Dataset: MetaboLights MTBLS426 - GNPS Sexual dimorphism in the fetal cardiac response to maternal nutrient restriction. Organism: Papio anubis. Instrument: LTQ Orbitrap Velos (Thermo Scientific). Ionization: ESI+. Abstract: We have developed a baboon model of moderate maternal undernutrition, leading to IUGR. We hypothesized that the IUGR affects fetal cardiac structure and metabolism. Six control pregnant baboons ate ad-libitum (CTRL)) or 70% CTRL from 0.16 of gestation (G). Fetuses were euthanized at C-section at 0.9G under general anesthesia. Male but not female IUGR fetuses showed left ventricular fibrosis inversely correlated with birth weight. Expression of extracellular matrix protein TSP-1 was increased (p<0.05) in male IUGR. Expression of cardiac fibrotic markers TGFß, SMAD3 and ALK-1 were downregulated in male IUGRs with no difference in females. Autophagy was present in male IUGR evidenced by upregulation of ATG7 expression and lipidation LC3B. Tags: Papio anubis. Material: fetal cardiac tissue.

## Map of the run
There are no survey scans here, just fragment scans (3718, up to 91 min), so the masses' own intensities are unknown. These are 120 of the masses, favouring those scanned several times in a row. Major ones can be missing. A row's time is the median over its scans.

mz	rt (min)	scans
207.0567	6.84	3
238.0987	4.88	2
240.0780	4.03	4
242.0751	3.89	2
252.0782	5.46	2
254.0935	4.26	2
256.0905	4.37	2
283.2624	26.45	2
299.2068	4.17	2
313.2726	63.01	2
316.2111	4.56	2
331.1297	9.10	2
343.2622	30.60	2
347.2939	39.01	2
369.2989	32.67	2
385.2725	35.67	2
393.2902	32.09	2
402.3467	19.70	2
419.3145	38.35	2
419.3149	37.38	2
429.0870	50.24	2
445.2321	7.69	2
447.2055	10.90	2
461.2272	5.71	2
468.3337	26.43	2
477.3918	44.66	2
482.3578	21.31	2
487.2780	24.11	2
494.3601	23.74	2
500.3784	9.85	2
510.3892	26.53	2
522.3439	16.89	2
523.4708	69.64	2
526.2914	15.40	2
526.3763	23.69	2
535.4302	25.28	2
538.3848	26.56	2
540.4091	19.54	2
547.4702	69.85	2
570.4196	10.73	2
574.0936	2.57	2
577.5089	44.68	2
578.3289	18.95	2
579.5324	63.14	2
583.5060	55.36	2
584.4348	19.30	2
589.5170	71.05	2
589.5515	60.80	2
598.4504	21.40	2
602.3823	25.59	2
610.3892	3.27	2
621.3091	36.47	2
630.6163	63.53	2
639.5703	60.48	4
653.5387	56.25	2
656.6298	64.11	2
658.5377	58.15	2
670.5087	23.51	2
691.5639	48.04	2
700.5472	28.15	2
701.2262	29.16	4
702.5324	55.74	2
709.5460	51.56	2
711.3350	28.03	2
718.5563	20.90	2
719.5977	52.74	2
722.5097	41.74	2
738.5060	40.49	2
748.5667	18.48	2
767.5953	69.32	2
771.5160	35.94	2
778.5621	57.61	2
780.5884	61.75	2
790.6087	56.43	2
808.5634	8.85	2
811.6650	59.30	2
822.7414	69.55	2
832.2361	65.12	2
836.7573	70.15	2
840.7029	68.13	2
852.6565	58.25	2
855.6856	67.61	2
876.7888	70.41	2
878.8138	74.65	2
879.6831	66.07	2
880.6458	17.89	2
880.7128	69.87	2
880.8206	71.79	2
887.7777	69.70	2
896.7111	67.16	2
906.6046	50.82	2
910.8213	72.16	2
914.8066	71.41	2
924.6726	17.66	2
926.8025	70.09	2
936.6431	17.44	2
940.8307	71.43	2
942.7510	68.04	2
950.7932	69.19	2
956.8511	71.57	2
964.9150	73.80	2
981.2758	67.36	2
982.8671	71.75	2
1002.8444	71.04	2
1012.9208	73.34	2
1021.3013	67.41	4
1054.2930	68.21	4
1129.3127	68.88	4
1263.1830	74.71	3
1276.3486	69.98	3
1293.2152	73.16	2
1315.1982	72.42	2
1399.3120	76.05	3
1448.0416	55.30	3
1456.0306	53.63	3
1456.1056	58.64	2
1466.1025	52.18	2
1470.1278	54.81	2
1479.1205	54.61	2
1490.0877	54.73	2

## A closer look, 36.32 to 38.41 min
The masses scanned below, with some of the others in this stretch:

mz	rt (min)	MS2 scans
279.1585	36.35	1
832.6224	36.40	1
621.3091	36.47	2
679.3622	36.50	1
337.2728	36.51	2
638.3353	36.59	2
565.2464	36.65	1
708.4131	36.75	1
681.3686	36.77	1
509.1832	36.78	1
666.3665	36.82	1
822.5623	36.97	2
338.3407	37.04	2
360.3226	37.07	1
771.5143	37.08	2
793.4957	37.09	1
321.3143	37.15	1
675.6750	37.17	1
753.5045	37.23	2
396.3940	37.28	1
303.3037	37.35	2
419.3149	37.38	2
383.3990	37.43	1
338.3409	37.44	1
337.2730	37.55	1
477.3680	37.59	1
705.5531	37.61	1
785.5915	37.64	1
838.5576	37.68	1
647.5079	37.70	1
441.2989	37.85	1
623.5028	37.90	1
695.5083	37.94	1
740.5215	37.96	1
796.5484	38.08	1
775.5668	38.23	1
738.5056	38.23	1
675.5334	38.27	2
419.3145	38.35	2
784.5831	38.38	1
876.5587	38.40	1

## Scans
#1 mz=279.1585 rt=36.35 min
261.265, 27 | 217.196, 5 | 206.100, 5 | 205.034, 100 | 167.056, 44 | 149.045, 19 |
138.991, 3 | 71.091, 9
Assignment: Ion formula C16H23O4+; adduct and structure open. A better scan would help confirm this. Much of the strong signal is not assigned to this ion.

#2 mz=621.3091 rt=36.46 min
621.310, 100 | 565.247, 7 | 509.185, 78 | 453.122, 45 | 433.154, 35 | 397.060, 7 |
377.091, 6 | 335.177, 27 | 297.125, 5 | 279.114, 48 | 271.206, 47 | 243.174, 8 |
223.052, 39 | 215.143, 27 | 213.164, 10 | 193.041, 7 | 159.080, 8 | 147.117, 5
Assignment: Likely formula C33H50O7P2 ([M+H]+, ion C33H51O7P2+). Likely class: Benzene and substituted derivatives.

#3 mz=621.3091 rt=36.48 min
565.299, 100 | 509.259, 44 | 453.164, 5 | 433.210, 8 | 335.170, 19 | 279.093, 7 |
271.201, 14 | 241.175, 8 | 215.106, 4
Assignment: Ion formula C33H51O7P2+; adduct and structure open. A better scan would help confirm this. Much of the strong signal is not assigned to this ion.

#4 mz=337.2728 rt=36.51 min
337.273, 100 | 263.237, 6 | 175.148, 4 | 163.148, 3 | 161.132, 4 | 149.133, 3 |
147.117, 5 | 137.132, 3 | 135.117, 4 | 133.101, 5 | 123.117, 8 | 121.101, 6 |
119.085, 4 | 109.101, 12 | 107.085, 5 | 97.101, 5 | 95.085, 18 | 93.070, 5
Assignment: Likely the lipid MG 18:2 (C21H38O4, [M+H-H2O]+).

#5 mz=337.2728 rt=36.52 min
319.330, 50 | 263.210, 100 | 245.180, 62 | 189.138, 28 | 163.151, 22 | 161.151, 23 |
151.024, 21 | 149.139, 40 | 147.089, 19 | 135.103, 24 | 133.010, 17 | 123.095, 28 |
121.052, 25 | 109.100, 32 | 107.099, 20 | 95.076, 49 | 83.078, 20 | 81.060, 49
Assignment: Best ion formula, uncertain: C21H37O3+. Much of the strong signal is not assigned to this ion.

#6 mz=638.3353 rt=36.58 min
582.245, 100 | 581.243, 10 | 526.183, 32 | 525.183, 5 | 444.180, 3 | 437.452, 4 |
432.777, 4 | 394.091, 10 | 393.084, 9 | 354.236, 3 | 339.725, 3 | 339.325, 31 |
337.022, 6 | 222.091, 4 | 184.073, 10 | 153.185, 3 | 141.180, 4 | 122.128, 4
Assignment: Best ion formula, uncertain: C33H54NO7P2+. Another ion of the same compound would help confirm this. Much of the strong signal is not assigned to this ion.

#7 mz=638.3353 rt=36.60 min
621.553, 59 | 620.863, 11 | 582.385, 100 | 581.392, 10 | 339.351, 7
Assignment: Best ion formula, uncertain: C33H54NO7P2+. Another ion of the same compound would help confirm this. Much of the strong signal is not assigned to this ion.

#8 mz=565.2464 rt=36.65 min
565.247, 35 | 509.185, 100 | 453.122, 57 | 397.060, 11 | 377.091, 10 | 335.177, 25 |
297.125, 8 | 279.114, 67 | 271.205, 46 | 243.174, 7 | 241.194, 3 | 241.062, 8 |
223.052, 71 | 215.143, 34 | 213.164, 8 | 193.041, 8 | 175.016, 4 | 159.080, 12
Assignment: Losses from the precursor: C4H8 to 509.185. Best ion formula, uncertain: C29H43O7P2+.

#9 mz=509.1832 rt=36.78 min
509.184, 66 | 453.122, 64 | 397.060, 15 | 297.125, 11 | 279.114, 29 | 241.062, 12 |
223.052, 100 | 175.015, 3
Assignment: Likely metal adduct ion.

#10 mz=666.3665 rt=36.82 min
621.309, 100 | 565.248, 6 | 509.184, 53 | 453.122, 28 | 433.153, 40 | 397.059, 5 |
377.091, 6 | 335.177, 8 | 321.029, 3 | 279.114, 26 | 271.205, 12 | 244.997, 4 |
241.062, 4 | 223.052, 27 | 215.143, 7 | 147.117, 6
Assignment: Losses from the precursor: C2H7N to 621.309. By mass alone: 147.117 C11H15+.

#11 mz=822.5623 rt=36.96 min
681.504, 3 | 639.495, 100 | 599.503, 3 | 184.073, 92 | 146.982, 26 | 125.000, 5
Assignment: Tentatively the lipid PC 38:6;O (C46H80NO9P, [M+H]+). This spectrum alone may not be enough to confirm it.

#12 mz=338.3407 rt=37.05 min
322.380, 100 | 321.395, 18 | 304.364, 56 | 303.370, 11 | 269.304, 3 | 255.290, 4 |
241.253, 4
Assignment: Best ion formula, uncertain: C22H44NO+. A better scan would help confirm this. Much of the strong signal is not assigned to this ion.

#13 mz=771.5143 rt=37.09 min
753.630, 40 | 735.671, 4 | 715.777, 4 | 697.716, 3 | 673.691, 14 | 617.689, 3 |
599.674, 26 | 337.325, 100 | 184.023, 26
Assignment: Ion formula C42H76O10P+; adduct and structure open. A better scan would help confirm this. Much of the strong signal is not assigned to this ion.

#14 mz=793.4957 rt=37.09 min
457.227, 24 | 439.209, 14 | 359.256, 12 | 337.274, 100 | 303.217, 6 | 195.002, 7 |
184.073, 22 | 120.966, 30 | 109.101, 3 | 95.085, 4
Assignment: Likely formula C42H75O10P ([M+Na]+, ion C42H75NaO10P+).

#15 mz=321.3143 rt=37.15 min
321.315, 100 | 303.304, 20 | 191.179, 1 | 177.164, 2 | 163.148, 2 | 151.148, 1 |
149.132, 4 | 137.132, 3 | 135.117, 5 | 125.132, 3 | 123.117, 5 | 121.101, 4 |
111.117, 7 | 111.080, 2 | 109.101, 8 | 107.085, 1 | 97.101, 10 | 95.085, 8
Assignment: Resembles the [M+H-H2O]+ spectrum of Lactobacillic acid (CCCCCCC1CC1CCCCCCCCCC(=O)O, m/z 279.2682); the precursor differs by +C3H6. Ion formula C22H41O+.

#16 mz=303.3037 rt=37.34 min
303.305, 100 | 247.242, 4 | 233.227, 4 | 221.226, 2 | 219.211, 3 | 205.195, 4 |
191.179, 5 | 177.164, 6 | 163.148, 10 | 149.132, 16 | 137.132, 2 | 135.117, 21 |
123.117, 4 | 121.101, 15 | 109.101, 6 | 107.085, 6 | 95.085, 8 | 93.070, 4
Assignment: Ion formula C22H39+; adduct and structure open.
Possible structures for C22H38 [M+H]+ (probability):
  CCC=CCC=CCC=CCC=CCCCCCCCCC (in silico) 11%
  something else 89%

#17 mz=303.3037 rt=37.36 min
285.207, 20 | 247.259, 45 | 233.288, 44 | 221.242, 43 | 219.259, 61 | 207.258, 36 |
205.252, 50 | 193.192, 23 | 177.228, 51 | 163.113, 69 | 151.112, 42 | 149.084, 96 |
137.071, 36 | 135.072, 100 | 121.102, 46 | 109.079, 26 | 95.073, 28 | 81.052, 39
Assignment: Ion formula C22H39+; adduct and structure open. A better scan would help confirm this. Much of the strong signal is not assigned to this ion.

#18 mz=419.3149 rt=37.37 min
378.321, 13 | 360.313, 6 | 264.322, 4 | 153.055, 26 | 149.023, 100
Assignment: Likely formula C26H42O4 ([M+H]+, ion C26H43O4+). Likely class: Benzene and substituted derivatives.
Possible structures for C26H42O4 [M+H]+ (probability):
  Diisononyl phthalate, CC(C)CCCCCCOC(=O)c1ccccc1C(=O)OCCCCCCC(C)C 27%
  Octyl decyl phthalate, CCCCCCCCCCOC(=O)c1ccccc1C(=O)OCCCCCCCC 4%
  something else 69%

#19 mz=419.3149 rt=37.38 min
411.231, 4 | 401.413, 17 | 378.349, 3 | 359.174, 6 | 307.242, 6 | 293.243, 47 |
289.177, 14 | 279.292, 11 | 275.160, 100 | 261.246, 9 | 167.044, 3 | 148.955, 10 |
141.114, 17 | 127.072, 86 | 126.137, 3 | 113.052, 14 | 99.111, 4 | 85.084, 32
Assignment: Best ion formula, uncertain: C26H43O4+. Much of the strong signal is not assigned to this ion.

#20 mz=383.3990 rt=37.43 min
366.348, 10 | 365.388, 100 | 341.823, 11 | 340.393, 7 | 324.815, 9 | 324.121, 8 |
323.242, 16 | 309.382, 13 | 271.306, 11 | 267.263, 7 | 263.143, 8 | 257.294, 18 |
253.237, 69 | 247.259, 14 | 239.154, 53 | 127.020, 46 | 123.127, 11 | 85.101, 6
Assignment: Losses from the precursor: H2O to 365.388. Best ion formula, uncertain: C24H51N2O+. Much of the strong signal is not assigned to this ion.

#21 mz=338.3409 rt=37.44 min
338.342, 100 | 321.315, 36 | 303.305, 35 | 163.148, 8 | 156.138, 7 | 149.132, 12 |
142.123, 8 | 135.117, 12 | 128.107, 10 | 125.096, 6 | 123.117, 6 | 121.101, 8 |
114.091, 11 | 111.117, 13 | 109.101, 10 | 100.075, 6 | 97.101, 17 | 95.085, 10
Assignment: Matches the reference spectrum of FA 22:1 amide: C22H43NO, ion [M+H]+. Class: fatty acid amide.

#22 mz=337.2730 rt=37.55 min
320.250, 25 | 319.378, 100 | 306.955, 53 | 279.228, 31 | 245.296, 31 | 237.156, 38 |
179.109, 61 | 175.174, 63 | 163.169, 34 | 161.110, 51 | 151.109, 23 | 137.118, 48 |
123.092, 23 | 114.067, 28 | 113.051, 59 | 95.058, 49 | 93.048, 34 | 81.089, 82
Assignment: By mass alone: 123.092 C7H11N2+.

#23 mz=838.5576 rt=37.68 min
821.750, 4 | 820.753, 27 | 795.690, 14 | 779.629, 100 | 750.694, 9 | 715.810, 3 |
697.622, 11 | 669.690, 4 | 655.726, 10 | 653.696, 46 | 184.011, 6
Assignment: Best ion formula, uncertain: C46H81NO10P+. A better scan would help confirm this. Much of the strong signal is not assigned to this ion.

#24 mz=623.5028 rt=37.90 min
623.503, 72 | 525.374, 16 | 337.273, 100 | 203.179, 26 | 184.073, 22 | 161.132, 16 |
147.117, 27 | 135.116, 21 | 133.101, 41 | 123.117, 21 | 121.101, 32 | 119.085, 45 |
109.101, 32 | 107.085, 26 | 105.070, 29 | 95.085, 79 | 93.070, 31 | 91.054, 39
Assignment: Likely formula C41H68O5 ([M+H-H2O]+, ion C41H67O4+). Likely class: Glycerolipids.

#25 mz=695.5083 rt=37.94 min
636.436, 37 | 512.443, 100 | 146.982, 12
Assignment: [M+Na]+ of SM 32:2;O2, C37H73N2O6P.

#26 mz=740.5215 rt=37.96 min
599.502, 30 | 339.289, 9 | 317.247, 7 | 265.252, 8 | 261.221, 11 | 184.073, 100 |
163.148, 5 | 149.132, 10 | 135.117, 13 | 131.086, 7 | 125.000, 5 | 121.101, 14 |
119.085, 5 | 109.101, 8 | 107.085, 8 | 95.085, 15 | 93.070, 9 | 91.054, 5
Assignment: Ion formula C41H75NO8P+; adduct and structure open. Likely class: Glycerophospholipids.

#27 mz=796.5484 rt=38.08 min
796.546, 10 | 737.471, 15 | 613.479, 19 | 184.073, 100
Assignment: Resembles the [M+H]+ spectrum of PC 36:5 (m/z 780.5538); the precursor differs by +O. So [M+H]+ of C44H78NO9P. Most simply an extra oxygen (hydroxylated or oxidized form), position undetermined.

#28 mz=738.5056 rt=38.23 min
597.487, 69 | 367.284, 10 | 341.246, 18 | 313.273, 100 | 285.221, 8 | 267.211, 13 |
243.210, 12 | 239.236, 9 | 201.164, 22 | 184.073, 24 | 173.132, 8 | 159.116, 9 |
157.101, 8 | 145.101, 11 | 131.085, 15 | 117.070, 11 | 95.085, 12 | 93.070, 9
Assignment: Ion formula C41H73NO8P+; adduct and structure open. Likely class: Glycerophospholipids.

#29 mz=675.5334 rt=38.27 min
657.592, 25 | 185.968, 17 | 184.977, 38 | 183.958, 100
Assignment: Likely inorganic or metal-containing ion.

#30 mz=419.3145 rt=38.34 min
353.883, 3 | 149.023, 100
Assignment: Likely formula C26H42O4 ([M+H]+, ion C26H43O4+). Likely class: Benzene and substituted derivatives.

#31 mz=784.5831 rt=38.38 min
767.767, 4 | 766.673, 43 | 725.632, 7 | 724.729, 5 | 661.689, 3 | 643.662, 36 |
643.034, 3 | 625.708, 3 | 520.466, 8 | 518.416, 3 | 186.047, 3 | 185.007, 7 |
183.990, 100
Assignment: Best ion formula, uncertain: C44H83NO8P+. Much of the strong signal is not assigned to this ion.

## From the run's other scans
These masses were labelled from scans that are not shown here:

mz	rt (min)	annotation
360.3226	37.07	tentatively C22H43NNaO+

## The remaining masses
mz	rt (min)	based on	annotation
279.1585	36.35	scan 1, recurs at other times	probably C16H23O4+ (the spectrum may be mixed) (perhaps background, or a peak's tail)
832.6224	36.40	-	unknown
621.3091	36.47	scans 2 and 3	probably C33H50O7P2 [M+H]+
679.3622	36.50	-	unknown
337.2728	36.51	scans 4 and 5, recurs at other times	likely MG 18:2, C21H38O4 [M+H-H2O]+ (perhaps background, or a peak's tail)
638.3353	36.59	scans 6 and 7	tentatively C33H54NO7P2+ (the spectrum may be mixed)
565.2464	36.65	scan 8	tentatively C29H43O7P2+
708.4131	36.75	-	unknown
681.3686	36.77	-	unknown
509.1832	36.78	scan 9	probably a metal adduct ion
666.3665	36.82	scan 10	unknown
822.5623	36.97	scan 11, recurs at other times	tentatively PC 38:6;O, C46H80NO9P [M+H]+ (perhaps background, or a peak's tail)
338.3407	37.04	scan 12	tentatively C22H44NO+ (the spectrum may be mixed)
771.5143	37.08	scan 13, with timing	probably [M+H]+ of the molecule that gives 793.4957 (C42H75O10P)
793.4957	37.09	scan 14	probably C42H75O10P [M+Na]+
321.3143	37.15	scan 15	C22H41O+
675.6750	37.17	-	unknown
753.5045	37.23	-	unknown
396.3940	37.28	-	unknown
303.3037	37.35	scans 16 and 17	C22H39+
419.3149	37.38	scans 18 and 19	probably C26H42O4 [M+H]+
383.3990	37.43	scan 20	tentatively C24H51N2O+ (the spectrum may be mixed)
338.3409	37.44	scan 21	putatively FA 22:1 amide, C22H43NO [M+H]+, usually a lab contaminant
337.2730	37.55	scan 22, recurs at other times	unknown (perhaps background, or a peak's tail)
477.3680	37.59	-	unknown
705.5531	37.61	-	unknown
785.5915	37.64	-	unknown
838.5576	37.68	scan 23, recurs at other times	tentatively C46H81NO10P+ (the spectrum may be mixed) (perhaps background, or a peak's tail)
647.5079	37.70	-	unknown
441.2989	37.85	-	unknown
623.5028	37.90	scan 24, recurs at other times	probably C41H68O5 [M+H-H2O]+ (perhaps background, or a peak's tail)
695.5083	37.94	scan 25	SM 32:2;O2, C37H73N2O6P [M+Na]+
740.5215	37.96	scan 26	C41H75NO8P+
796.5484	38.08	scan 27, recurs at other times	probably C44H78NO9P [M+H]+ (perhaps background, or a peak's tail)
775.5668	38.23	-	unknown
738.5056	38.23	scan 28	C41H73NO8P+
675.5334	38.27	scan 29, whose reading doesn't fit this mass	unknown
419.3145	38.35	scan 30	probably C26H42O4 [M+H]+
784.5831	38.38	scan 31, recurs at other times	tentatively C44H83NO8P+ (the spectrum may be mixed) (perhaps background, or a peak's tail)
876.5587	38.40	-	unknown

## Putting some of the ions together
- At 37.09 min, 2 masses probably come from one molecule, C42H75O10P: 793.4957 [M+Na]+ and 771.5143 [M+H]+.